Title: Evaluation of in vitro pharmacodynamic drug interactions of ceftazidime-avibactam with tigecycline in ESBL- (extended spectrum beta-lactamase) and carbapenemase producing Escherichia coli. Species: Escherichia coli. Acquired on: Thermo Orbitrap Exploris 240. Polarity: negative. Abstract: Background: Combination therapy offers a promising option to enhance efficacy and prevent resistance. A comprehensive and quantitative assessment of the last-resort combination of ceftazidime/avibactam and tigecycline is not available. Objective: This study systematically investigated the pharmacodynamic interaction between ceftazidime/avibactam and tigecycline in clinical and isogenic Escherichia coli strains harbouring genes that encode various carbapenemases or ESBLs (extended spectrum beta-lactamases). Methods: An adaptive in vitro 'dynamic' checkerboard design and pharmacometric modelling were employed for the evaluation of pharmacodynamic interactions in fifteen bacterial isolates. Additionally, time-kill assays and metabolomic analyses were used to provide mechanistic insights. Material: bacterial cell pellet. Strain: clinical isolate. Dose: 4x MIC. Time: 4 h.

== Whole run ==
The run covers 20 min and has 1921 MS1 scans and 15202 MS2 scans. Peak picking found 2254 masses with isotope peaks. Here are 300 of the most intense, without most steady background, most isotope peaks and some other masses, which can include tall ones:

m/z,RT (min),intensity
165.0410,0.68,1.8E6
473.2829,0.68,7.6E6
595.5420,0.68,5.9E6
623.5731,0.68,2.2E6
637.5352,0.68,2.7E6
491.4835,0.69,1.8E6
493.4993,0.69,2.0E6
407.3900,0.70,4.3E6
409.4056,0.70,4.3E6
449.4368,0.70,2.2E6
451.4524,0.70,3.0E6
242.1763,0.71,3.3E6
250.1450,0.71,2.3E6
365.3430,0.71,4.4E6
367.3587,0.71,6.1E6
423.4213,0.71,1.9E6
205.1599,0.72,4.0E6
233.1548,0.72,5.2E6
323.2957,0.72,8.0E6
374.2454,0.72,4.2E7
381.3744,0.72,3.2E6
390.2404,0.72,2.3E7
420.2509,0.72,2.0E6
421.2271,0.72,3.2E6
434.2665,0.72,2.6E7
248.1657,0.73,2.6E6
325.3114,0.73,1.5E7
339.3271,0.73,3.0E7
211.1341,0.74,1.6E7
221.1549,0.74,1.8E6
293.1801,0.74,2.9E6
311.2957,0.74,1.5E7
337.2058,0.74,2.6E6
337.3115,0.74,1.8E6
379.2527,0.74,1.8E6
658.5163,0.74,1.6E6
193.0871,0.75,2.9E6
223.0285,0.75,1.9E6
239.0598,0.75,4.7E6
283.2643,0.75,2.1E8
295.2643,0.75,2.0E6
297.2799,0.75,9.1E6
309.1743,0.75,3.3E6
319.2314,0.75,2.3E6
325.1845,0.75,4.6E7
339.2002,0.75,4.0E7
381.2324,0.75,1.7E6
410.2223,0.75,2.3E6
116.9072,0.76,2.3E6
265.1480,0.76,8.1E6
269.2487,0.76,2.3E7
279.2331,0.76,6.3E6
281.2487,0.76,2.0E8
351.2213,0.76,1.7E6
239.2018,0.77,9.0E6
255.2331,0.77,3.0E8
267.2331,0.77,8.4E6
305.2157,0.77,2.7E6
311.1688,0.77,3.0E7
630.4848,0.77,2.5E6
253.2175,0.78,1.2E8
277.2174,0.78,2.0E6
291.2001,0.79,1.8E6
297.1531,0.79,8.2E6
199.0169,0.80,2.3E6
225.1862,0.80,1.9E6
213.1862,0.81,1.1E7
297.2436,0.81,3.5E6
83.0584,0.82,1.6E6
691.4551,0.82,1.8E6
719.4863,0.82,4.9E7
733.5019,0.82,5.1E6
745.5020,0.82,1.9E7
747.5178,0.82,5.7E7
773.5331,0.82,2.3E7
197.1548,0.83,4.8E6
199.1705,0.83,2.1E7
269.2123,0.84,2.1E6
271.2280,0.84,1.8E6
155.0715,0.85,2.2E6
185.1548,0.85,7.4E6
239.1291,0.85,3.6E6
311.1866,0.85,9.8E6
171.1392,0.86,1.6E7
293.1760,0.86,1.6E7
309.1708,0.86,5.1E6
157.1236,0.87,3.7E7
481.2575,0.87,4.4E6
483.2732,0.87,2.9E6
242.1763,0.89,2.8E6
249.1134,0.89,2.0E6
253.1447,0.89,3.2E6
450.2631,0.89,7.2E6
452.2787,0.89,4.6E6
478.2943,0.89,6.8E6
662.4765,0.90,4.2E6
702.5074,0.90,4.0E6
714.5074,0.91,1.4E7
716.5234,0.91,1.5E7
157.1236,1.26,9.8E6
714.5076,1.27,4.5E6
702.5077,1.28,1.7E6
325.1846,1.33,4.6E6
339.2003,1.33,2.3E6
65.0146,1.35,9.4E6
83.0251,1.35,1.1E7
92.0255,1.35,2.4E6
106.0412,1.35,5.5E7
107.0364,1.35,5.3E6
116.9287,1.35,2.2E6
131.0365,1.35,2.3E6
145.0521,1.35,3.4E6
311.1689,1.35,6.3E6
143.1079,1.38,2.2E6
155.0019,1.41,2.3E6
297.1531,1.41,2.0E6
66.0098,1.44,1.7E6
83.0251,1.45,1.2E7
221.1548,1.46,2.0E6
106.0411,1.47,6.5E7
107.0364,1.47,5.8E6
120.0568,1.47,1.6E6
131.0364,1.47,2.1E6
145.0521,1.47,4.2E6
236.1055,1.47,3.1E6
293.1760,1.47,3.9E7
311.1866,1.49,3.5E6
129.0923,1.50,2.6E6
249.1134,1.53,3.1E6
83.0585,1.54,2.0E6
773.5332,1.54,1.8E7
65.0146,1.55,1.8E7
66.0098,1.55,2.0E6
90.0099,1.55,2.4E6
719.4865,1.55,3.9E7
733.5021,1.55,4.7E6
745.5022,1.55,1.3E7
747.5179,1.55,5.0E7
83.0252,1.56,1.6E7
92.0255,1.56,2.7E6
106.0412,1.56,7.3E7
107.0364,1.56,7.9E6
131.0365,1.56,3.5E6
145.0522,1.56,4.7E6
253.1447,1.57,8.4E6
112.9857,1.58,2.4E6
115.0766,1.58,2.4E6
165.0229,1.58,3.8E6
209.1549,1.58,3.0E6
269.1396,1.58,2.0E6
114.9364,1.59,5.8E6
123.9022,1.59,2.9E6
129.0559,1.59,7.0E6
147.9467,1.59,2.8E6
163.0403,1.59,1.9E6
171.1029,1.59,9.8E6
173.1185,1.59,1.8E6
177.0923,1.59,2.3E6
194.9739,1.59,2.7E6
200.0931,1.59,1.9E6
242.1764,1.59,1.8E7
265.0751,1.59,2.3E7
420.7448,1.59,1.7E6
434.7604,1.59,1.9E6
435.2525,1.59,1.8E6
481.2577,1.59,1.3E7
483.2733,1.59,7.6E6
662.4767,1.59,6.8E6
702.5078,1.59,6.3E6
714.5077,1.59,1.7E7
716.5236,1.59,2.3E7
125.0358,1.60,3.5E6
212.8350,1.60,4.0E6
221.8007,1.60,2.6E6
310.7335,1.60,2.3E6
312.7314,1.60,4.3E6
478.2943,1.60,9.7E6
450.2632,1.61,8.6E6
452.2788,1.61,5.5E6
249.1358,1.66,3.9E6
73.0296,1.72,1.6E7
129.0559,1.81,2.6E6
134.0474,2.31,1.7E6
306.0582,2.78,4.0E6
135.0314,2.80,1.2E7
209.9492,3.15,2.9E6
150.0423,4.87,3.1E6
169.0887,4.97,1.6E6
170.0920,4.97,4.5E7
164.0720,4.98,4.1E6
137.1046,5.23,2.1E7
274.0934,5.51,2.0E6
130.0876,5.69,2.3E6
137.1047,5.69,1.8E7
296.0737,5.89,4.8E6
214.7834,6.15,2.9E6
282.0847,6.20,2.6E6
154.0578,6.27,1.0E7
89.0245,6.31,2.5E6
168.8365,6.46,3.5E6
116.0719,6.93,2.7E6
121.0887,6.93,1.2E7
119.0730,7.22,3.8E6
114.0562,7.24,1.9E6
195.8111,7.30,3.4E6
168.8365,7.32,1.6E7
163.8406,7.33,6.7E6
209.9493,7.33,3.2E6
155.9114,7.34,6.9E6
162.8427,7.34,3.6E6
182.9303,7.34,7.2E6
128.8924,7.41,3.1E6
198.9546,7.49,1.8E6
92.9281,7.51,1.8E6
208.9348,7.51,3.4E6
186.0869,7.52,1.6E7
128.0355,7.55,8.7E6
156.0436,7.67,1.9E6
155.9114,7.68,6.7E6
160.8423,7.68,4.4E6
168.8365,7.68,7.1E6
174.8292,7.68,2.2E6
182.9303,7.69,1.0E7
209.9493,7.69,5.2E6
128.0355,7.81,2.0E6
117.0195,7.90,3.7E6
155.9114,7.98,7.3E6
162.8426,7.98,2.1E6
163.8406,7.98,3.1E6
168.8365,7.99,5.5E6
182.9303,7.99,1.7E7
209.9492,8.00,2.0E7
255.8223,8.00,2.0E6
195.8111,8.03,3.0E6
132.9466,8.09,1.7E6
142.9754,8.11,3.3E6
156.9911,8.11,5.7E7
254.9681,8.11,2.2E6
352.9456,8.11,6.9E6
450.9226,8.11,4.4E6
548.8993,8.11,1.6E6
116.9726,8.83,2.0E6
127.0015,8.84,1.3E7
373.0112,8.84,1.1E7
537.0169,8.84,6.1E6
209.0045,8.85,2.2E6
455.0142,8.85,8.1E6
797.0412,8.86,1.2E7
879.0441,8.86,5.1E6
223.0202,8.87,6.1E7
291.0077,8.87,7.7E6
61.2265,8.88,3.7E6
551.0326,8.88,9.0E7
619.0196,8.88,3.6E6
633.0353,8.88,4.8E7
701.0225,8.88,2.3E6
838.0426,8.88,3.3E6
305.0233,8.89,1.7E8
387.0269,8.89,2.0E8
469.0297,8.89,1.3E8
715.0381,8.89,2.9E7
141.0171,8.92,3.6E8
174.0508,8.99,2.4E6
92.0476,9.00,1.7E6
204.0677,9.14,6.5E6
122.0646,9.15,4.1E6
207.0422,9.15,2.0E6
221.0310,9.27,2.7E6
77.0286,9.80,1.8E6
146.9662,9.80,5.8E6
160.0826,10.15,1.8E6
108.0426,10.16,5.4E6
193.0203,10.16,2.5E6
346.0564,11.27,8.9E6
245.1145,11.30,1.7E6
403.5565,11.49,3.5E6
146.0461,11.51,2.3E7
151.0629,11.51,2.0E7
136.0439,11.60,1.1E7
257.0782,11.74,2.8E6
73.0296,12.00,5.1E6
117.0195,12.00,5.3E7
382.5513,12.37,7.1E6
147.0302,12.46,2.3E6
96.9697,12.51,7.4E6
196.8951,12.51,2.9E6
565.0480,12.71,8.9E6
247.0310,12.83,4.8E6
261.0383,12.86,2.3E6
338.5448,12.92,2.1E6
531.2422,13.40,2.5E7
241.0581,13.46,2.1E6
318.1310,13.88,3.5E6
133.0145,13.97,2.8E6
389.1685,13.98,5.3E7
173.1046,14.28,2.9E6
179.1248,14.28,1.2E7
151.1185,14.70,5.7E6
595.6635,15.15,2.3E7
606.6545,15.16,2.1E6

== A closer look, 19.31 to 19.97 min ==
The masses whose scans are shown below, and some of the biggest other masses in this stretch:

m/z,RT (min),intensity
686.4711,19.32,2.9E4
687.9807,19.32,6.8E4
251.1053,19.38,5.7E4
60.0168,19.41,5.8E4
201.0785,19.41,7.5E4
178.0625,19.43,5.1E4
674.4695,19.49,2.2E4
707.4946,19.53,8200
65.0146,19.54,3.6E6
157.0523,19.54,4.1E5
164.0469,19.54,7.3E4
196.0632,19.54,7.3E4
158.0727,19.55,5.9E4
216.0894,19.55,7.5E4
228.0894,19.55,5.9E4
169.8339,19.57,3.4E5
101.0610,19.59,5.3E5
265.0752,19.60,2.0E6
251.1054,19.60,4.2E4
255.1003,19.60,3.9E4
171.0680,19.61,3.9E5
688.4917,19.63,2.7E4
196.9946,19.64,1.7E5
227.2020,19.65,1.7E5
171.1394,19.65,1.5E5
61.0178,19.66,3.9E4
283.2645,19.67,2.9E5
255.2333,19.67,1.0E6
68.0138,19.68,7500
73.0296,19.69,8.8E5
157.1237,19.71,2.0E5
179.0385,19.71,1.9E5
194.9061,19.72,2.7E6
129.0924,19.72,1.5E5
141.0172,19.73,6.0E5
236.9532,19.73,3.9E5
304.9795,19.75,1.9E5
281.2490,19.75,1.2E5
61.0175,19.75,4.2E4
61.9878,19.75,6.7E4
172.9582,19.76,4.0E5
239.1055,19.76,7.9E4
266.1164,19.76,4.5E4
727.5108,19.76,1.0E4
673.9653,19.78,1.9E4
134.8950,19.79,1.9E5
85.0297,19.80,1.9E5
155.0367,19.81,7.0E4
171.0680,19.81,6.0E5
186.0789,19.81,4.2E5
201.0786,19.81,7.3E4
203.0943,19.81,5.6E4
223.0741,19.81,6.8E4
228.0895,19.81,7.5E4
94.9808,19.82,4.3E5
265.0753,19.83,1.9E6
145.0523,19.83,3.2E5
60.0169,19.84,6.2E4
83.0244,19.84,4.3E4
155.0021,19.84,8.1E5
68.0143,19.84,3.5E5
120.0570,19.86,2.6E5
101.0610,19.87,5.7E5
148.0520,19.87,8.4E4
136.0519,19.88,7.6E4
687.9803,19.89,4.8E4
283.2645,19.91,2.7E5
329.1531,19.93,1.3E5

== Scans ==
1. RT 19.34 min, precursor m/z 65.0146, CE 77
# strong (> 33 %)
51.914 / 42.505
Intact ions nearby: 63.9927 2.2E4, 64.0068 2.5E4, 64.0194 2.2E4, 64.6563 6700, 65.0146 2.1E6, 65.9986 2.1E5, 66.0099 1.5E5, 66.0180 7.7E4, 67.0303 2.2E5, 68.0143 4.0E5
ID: The ion is C3HN2-. A better scan would help confirm this. Much of the strong signal is not assigned to this ion.

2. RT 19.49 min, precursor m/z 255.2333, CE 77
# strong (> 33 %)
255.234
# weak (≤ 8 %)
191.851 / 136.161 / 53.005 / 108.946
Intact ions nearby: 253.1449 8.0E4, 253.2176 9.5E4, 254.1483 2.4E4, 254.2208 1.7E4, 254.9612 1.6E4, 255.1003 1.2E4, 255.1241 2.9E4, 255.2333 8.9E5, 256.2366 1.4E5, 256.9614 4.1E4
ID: The ion is C16H31O2-.

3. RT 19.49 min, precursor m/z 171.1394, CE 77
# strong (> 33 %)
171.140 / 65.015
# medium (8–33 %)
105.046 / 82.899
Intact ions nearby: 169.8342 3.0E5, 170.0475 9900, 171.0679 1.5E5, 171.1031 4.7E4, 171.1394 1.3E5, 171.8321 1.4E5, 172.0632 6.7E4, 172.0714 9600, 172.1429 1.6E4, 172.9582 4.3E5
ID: Best ion formula, uncertain: C10H19O2-. The spectrum may be mixed.

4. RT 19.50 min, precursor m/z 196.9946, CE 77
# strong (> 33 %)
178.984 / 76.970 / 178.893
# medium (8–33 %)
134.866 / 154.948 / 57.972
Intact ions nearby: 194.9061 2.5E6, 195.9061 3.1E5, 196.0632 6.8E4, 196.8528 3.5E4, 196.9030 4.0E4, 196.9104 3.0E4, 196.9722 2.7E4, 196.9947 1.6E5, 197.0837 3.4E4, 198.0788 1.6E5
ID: Reads as inorganic or metal-containing ion. The spectrum may be mixed.

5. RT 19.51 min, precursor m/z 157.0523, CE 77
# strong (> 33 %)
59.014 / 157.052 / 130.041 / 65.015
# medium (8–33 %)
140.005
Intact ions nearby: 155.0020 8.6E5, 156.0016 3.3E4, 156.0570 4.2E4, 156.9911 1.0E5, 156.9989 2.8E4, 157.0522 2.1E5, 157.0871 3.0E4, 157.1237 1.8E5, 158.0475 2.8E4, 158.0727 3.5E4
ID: The ion is C8H5N4-. A better scan would help confirm this. The spectrum may be mixed.

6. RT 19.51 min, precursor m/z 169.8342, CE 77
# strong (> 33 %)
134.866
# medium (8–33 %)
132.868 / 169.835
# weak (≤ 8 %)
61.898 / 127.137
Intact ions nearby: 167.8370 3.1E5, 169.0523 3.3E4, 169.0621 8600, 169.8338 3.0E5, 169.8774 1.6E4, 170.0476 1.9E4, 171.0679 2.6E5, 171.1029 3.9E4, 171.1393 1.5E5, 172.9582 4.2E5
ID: Reads as inorganic or metal-containing ion.

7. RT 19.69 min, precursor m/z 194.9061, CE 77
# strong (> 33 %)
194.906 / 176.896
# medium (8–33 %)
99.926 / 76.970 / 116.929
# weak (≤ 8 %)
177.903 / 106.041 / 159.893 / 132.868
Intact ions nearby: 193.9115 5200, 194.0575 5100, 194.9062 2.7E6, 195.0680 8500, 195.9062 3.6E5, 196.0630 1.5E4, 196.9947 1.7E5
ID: Reads as inorganic or metal-containing ion.

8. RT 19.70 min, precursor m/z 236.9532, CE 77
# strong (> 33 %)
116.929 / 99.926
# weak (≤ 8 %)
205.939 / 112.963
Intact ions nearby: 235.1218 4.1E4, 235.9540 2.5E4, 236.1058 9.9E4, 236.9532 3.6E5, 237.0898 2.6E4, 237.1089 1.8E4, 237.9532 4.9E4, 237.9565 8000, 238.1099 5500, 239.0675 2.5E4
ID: Reads as inorganic or metal-containing ion.

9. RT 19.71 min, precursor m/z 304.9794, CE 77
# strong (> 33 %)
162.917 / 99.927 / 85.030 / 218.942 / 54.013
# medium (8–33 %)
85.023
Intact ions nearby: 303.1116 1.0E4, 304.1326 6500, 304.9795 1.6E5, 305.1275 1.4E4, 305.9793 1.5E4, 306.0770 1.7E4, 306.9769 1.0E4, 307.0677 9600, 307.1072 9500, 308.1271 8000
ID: Reads as inorganic or metal-containing ion.

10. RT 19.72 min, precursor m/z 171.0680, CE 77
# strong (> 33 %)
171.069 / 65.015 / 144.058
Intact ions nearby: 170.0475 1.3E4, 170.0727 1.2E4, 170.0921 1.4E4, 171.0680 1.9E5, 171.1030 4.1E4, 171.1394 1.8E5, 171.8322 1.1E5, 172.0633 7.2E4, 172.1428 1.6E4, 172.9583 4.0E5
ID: Likely formula C9H8N4 ([M-H]-, ion C9H7N4-). The spectrum may be mixed.
Annotated peaks:
- 65.015 = C3HN2-
- 171.069 = C9H7N4- precursor

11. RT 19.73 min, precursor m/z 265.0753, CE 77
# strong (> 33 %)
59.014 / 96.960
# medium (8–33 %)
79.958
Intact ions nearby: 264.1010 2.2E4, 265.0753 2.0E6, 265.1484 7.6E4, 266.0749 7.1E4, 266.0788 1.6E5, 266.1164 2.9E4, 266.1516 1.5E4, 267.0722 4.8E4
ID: Likely formula C10H18O6S ([M-H]-, ion C10H17O6S-). A better scan would help confirm this.
Annotated peaks:
- 59.014 = C2H3O2-
- 96.960 = HO4S-

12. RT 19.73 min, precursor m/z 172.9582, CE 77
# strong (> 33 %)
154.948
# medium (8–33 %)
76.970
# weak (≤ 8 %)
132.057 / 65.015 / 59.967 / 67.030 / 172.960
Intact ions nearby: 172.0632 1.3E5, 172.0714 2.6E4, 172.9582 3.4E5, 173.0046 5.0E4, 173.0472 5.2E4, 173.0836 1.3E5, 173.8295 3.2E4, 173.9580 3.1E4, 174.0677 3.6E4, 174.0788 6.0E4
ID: Reads as inorganic or metal-containing ion. A better scan would help confirm this.

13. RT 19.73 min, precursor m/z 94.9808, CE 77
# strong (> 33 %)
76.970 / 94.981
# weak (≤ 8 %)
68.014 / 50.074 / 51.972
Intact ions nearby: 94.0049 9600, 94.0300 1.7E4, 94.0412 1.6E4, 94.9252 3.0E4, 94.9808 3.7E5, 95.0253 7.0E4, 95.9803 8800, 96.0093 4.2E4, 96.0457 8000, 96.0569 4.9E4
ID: Best ion formula, uncertain: CH3O3S-.
Ranked candidates for CH4O3S [M-H]-:
- C=S(=O)(O)O (0.08)
- Methanesulfonic acid, CS(=O)(=O)O (0.05)
- none of these (0.87)
Annotated peaks:
- 76.970 = CHO2S- (loss of H2O)
- 94.981 = CH3O3S- precursor

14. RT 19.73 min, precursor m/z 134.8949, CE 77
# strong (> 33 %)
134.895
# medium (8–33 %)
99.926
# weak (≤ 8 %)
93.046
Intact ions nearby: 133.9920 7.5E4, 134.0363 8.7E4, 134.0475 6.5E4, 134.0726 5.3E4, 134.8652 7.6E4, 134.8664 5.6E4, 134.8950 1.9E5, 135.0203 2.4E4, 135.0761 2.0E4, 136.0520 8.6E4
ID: Reads as inorganic or metal-containing ion. A better scan would help confirm this. The spectrum may be mixed.

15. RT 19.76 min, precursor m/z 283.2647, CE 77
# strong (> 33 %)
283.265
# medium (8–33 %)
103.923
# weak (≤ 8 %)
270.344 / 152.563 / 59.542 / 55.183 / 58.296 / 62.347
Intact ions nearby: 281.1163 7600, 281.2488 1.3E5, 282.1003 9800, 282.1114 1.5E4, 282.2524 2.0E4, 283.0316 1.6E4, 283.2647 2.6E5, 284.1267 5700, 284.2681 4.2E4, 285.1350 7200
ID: The ion is C18H35O2-. A better scan would help confirm this.

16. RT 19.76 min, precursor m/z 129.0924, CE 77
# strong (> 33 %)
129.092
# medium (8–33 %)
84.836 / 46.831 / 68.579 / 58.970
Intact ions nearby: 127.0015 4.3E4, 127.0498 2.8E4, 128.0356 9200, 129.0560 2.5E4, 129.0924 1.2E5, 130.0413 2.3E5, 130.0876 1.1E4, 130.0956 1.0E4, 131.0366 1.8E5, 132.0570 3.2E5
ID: Best ion formula, uncertain: C7H13O2-. A better scan would help confirm this.

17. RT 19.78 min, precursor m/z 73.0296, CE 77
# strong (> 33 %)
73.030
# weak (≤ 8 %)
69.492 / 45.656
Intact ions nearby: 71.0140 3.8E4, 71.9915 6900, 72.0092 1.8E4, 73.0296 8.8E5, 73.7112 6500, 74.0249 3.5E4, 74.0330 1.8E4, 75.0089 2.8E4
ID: The ion is C3H5O2-. A better scan would help confirm this.

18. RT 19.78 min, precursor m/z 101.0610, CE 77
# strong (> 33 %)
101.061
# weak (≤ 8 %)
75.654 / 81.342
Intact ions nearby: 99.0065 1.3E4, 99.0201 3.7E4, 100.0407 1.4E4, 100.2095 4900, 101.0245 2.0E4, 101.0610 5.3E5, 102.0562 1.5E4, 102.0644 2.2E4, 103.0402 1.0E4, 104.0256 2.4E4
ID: The ion is C5H9O2-. A better scan would help confirm this.

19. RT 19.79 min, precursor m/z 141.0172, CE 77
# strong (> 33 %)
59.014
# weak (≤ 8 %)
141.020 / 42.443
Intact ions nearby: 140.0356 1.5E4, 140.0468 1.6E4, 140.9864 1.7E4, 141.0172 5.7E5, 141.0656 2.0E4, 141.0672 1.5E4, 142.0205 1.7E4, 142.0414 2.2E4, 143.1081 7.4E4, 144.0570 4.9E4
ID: Best ion formula, uncertain: C4H6NaO4-. Another ion of the same compound would help confirm this.
Annotated peaks:
- 59.014 = C2H3O2- (loss of C2H3NaO2)

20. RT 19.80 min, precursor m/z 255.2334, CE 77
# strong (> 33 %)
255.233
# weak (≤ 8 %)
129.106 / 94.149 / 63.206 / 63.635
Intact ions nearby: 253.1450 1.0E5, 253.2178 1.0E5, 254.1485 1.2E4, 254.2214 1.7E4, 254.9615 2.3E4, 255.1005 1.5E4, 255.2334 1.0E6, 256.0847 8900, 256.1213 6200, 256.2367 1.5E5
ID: The ion is C16H31O2-. A better scan would help confirm this.

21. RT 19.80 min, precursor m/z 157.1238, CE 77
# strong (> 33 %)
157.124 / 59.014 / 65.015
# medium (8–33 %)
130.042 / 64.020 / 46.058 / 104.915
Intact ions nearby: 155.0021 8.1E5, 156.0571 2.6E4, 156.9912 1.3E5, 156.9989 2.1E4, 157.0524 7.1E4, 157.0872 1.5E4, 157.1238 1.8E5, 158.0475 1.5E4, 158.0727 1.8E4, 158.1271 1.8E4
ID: Likely formula C9H18O2 ([M-H]-, ion C9H17O2-). The spectrum may be mixed.

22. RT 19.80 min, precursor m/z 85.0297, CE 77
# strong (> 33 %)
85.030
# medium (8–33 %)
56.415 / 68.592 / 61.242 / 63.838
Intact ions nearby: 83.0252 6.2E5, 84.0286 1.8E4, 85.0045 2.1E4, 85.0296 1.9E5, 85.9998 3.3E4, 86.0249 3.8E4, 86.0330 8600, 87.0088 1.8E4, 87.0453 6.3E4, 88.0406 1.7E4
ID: The ion is C4H5O2-. A better scan would help confirm this.

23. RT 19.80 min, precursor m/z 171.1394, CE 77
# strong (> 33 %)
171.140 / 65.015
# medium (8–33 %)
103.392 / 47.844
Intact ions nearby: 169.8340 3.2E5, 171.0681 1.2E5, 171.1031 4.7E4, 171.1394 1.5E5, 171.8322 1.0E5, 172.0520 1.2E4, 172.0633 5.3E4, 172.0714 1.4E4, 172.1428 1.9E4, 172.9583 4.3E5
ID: The ion is C10H19O2-. A better scan would help confirm this. The spectrum may be mixed.

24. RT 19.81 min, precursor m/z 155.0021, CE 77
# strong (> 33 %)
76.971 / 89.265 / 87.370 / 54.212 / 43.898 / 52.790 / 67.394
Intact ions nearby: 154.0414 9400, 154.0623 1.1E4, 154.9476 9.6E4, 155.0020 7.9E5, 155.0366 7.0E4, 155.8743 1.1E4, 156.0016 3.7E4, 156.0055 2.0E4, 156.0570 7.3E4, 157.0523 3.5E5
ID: Best ion formula, uncertain: C3H7O5S-. A better scan would help confirm this.

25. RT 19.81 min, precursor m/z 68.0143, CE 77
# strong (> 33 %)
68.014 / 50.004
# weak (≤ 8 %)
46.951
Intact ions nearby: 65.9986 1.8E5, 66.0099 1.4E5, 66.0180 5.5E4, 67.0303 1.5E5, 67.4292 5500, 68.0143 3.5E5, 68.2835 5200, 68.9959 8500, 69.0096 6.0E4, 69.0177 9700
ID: Likely formula C3H3NO ([M-H]-, ion C3H2NO-). A better scan would help confirm this.
Annotated peaks:
- 50.004 = C3N- (loss of H2O)
- 68.014 = C3H2NO- precursor

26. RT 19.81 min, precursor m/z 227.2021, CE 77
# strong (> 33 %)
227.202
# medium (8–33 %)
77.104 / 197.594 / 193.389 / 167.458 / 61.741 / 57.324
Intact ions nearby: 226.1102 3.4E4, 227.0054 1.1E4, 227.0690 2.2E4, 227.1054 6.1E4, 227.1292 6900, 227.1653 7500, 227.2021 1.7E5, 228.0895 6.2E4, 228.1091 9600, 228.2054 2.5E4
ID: The ion is C14H27O2-. A better scan would help confirm this. Much of the strong signal is not assigned to this ion.

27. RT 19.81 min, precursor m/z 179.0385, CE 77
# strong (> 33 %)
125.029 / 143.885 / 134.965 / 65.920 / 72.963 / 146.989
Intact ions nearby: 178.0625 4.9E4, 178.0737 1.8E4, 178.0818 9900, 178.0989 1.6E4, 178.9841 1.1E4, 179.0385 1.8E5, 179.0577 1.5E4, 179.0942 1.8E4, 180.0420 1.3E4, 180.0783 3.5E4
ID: The ion is C6H11O4S-. A better scan would help confirm this. Much of the strong signal is not assigned to this ion.

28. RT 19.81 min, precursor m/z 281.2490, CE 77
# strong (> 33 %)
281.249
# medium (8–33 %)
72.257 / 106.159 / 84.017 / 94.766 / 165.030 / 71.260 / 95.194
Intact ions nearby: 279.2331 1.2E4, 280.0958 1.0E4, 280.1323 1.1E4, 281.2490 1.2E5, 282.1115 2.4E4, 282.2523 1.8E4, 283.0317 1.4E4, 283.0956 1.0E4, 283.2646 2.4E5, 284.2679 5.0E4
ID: The ion is C18H33O2-. A better scan would help confirm this. Much of the strong signal is not assigned to this ion.

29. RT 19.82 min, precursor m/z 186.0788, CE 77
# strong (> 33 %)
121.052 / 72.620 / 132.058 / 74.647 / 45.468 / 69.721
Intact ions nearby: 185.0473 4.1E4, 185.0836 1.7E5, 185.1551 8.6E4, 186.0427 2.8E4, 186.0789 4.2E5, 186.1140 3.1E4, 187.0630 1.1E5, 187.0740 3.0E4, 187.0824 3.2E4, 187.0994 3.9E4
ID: The ion is C9H8N5-. A better scan would help confirm this. Much of the strong signal is not assigned to this ion.

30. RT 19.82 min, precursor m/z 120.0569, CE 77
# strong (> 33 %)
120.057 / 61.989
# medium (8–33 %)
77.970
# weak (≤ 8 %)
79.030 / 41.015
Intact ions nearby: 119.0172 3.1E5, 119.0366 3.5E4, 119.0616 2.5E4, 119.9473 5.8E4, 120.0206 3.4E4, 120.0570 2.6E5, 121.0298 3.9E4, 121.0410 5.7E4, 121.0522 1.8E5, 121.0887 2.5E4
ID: Best ion formula, uncertain: C6H6N3-. A better scan would help confirm this.

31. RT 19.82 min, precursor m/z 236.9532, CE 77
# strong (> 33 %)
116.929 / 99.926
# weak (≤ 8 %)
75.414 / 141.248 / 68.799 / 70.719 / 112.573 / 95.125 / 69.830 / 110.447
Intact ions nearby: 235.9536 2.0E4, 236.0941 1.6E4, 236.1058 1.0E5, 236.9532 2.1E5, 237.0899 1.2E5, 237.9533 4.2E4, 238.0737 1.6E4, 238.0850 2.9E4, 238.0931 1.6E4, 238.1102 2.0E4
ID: Reads as inorganic or metal-containing ion. A better scan would help confirm this.

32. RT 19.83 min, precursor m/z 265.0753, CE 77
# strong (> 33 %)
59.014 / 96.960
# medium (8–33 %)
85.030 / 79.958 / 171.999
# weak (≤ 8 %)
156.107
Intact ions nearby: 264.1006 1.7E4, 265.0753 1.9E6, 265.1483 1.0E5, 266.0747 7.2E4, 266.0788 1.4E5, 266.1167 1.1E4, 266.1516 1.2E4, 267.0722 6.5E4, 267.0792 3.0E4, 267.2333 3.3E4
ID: The ion is C10H17O6S-. A better scan would help confirm this.
Annotated peaks:
- 59.014 = C2H3O2-
- 85.030 = C4H5O2-
- 96.960 = HO4S-

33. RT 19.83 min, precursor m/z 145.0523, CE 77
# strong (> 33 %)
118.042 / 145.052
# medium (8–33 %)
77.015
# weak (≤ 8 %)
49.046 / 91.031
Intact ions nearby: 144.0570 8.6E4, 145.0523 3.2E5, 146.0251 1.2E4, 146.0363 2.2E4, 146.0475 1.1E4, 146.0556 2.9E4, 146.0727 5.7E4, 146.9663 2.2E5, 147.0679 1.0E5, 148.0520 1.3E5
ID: Likely formula C7H6N4 ([M-H]-, ion C7H5N4-). A better scan would help confirm this.
Annotated peaks:
- 77.015 = C4HN2- (loss of C3H4N2)
- 91.031 = C5H3N2- (loss of C2H2N2)
- 118.042 = C6H4N3- (loss of HCN)
- 145.052 = C7H5N4- precursor

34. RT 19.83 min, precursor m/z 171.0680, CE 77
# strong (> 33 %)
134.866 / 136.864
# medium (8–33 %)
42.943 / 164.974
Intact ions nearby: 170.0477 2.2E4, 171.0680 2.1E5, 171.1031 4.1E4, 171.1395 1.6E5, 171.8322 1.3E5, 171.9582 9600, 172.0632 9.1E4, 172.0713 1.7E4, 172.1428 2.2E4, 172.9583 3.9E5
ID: The ion is C9H7N4-. A better scan would help confirm this. Much of the strong signal is not assigned to this ion.

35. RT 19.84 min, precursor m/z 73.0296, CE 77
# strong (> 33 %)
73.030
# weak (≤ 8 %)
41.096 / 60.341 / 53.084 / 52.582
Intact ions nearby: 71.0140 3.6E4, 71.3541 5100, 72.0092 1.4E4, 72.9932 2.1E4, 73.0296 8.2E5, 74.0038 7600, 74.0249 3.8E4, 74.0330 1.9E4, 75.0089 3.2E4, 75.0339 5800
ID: The ion is C3H5O2-. A better scan would help confirm this.

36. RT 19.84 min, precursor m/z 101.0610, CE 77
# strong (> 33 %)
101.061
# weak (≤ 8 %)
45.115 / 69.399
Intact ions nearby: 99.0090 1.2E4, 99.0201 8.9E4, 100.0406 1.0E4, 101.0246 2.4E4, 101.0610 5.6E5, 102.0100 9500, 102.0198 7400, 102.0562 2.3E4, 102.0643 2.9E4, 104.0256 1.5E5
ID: The ion is C5H9O2-. A better scan would help confirm this.

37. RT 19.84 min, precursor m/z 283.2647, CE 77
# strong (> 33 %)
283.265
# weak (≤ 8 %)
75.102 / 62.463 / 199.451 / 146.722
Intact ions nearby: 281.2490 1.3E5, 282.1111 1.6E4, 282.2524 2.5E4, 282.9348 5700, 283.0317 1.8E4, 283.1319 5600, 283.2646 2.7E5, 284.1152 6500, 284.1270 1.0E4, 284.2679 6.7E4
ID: The ion is C18H35O2-. A better scan would help confirm this.

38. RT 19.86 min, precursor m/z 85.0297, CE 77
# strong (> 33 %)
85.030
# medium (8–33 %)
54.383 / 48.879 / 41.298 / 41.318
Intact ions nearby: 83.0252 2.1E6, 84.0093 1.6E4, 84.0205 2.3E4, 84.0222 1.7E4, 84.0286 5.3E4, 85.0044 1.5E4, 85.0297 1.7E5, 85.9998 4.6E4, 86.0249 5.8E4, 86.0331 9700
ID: The ion is C4H5O2-. A better scan would help confirm this.

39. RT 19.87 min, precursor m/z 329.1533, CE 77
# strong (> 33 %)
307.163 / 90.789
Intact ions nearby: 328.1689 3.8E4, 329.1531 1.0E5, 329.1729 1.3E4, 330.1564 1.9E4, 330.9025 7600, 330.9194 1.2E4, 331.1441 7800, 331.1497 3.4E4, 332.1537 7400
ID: Best ion formula, uncertain: C17H26ClO4-. A better scan would help confirm this. Much of the strong signal is not assigned to this ion.

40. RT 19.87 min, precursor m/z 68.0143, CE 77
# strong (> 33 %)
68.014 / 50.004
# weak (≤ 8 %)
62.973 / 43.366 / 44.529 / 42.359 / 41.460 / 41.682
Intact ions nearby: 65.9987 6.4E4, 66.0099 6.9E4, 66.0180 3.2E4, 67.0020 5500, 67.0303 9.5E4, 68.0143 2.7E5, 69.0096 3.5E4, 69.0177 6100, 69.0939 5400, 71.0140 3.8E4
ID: Likely formula C3H3NO ([M-H]-, ion C3H2NO-). A better scan would help confirm this.
Ranked candidates for C3H3NO [M-H]-:
- 2-aminocycloprop-2-en-1-one, Nc1cc1=O (0.12)
- Propiolamide, C#CC(N)=O (0.05)
- 2-hydroxyprop-2-enenitrile, C=C(O)C#N (0.03)
- none of these (0.80)
Annotated peaks:
- 50.004 = C3N- (loss of H2O)
- 68.014 = C3H2NO- precursor

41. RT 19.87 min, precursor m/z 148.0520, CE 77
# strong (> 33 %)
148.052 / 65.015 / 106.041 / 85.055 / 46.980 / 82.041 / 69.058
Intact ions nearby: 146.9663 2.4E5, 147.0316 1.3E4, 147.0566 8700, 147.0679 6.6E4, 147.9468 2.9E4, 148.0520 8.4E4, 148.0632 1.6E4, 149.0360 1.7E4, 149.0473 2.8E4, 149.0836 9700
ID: Likely formula C7H7N3O ([M-H]-, ion C7H6N3O-).
Annotated peaks:
- 65.015 = C3HN2- (loss of C4H5NO)
- 82.041 = C3H4N3- (loss of C4H2O)
- 106.041 = C5H4N3- (loss of C2H2O)
- 148.052 = C7H6N3O- precursor

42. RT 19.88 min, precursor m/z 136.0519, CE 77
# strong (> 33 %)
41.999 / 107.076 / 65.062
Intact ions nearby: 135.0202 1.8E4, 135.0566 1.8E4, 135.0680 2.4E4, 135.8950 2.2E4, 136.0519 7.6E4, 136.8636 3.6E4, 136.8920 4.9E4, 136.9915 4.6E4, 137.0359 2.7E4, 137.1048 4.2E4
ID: Likely formula C6H7N3O ([M-H]-, ion C6H6N3O-).

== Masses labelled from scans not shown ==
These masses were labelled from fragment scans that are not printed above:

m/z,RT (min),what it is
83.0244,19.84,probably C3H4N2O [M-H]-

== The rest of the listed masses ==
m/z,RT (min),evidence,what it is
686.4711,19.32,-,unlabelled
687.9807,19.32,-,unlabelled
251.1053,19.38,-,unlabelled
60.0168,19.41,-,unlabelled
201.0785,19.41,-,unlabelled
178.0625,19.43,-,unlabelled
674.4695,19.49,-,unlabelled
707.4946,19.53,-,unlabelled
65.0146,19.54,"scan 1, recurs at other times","probably C3HN2- (the spectrum may be mixed) (perhaps background, or a peak's tail)"
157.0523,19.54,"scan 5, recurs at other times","probably C8H5N4- (the spectrum may be mixed) (perhaps background, or a peak's tail)"
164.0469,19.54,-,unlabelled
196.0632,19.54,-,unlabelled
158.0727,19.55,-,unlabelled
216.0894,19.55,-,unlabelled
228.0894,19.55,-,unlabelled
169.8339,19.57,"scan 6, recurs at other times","probably an inorganic or metal-containing ion (perhaps background, or a peak's tail)"
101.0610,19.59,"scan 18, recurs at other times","probably C5H9O2- (perhaps background, or a peak's tail)"
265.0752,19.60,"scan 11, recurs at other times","probably C10H18O6S [M-H]- (perhaps background, or a peak's tail)"
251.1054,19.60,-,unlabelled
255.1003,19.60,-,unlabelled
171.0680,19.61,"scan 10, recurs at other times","probably C9H8N4 [M-H]- (the spectrum may be mixed) (perhaps background, or a peak's tail)"
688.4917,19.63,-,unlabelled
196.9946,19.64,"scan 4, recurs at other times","probably an inorganic or metal-containing ion (perhaps background, or a peak's tail)"
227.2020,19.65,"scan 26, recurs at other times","probably C14H27O2- (the spectrum may be mixed) (perhaps background, or a peak's tail)"
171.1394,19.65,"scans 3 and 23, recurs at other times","tentatively C10H19O2- (the spectrum may be mixed) (perhaps background, or a peak's tail)"
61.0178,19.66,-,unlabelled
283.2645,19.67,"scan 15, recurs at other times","probably C18H35O2- (perhaps background, or a peak's tail)"
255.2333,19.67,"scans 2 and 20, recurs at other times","probably C16H31O2- (perhaps background, or a peak's tail)"
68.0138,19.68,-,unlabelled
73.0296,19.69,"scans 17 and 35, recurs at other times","probably C3H5O2- (perhaps background, or a peak's tail)"
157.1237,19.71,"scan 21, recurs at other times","probably C9H18O2 [M-H]- (the spectrum may be mixed) (perhaps background, or a peak's tail)"
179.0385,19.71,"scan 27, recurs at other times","probably C6H11O4S- (the spectrum may be mixed) (perhaps background, or a peak's tail)"
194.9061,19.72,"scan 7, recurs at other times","probably an inorganic or metal-containing ion (perhaps background, or a peak's tail)"
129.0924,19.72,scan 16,tentatively C7H13O2-
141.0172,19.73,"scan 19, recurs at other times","tentatively C4H6NaO4- (perhaps background, or a peak's tail)"
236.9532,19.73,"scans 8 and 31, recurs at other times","probably an inorganic or metal-containing ion (perhaps background, or a peak's tail)"
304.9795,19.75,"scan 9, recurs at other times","probably an inorganic or metal-containing ion (perhaps background, or a peak's tail)"
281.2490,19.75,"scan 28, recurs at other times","probably C18H33O2- (the spectrum may be mixed) (perhaps background, or a peak's tail)"
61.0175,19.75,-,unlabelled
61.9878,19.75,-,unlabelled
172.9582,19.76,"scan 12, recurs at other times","probably an inorganic or metal-containing ion (perhaps background, or a peak's tail)"
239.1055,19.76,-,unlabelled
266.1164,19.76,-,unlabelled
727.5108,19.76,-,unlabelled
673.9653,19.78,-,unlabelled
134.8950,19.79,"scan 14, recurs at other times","probably an inorganic or metal-containing ion (perhaps background, or a peak's tail)"
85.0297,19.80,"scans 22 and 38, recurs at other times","probably C4H5O2- (perhaps background, or a peak's tail)"
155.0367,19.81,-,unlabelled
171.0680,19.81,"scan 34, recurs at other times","probably C9H7N4- (the spectrum may be mixed) (perhaps background, or a peak's tail)"
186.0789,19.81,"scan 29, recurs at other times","probably C9H8N5- (the spectrum may be mixed) (perhaps background, or a peak's tail)"
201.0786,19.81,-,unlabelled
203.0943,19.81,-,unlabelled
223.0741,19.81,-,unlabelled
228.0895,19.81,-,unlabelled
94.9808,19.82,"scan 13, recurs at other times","tentatively CH3O3S- (perhaps background, or a peak's tail)"
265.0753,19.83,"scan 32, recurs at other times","probably C10H17O6S- (perhaps background, or a peak's tail)"
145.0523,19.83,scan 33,probably C7H6N4 [M-H]-
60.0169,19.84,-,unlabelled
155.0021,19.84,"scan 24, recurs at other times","tentatively C3H7O5S- (perhaps background, or a peak's tail)"
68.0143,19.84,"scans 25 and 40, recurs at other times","probably C3H3NO [M-H]- (perhaps background, or a peak's tail)"
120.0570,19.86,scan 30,tentatively C6H6N3-
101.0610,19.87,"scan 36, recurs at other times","probably C5H9O2- (perhaps background, or a peak's tail)"
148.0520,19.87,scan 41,probably C7H7N3O [M-H]-
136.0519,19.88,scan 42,probably C6H7N3O [M-H]-
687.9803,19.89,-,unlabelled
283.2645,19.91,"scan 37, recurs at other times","probably C18H35O2- (perhaps background, or a peak's tail)"
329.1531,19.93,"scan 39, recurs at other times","tentatively C17H26ClO4- (the spectrum may be mixed) (perhaps background, or a peak's tail)"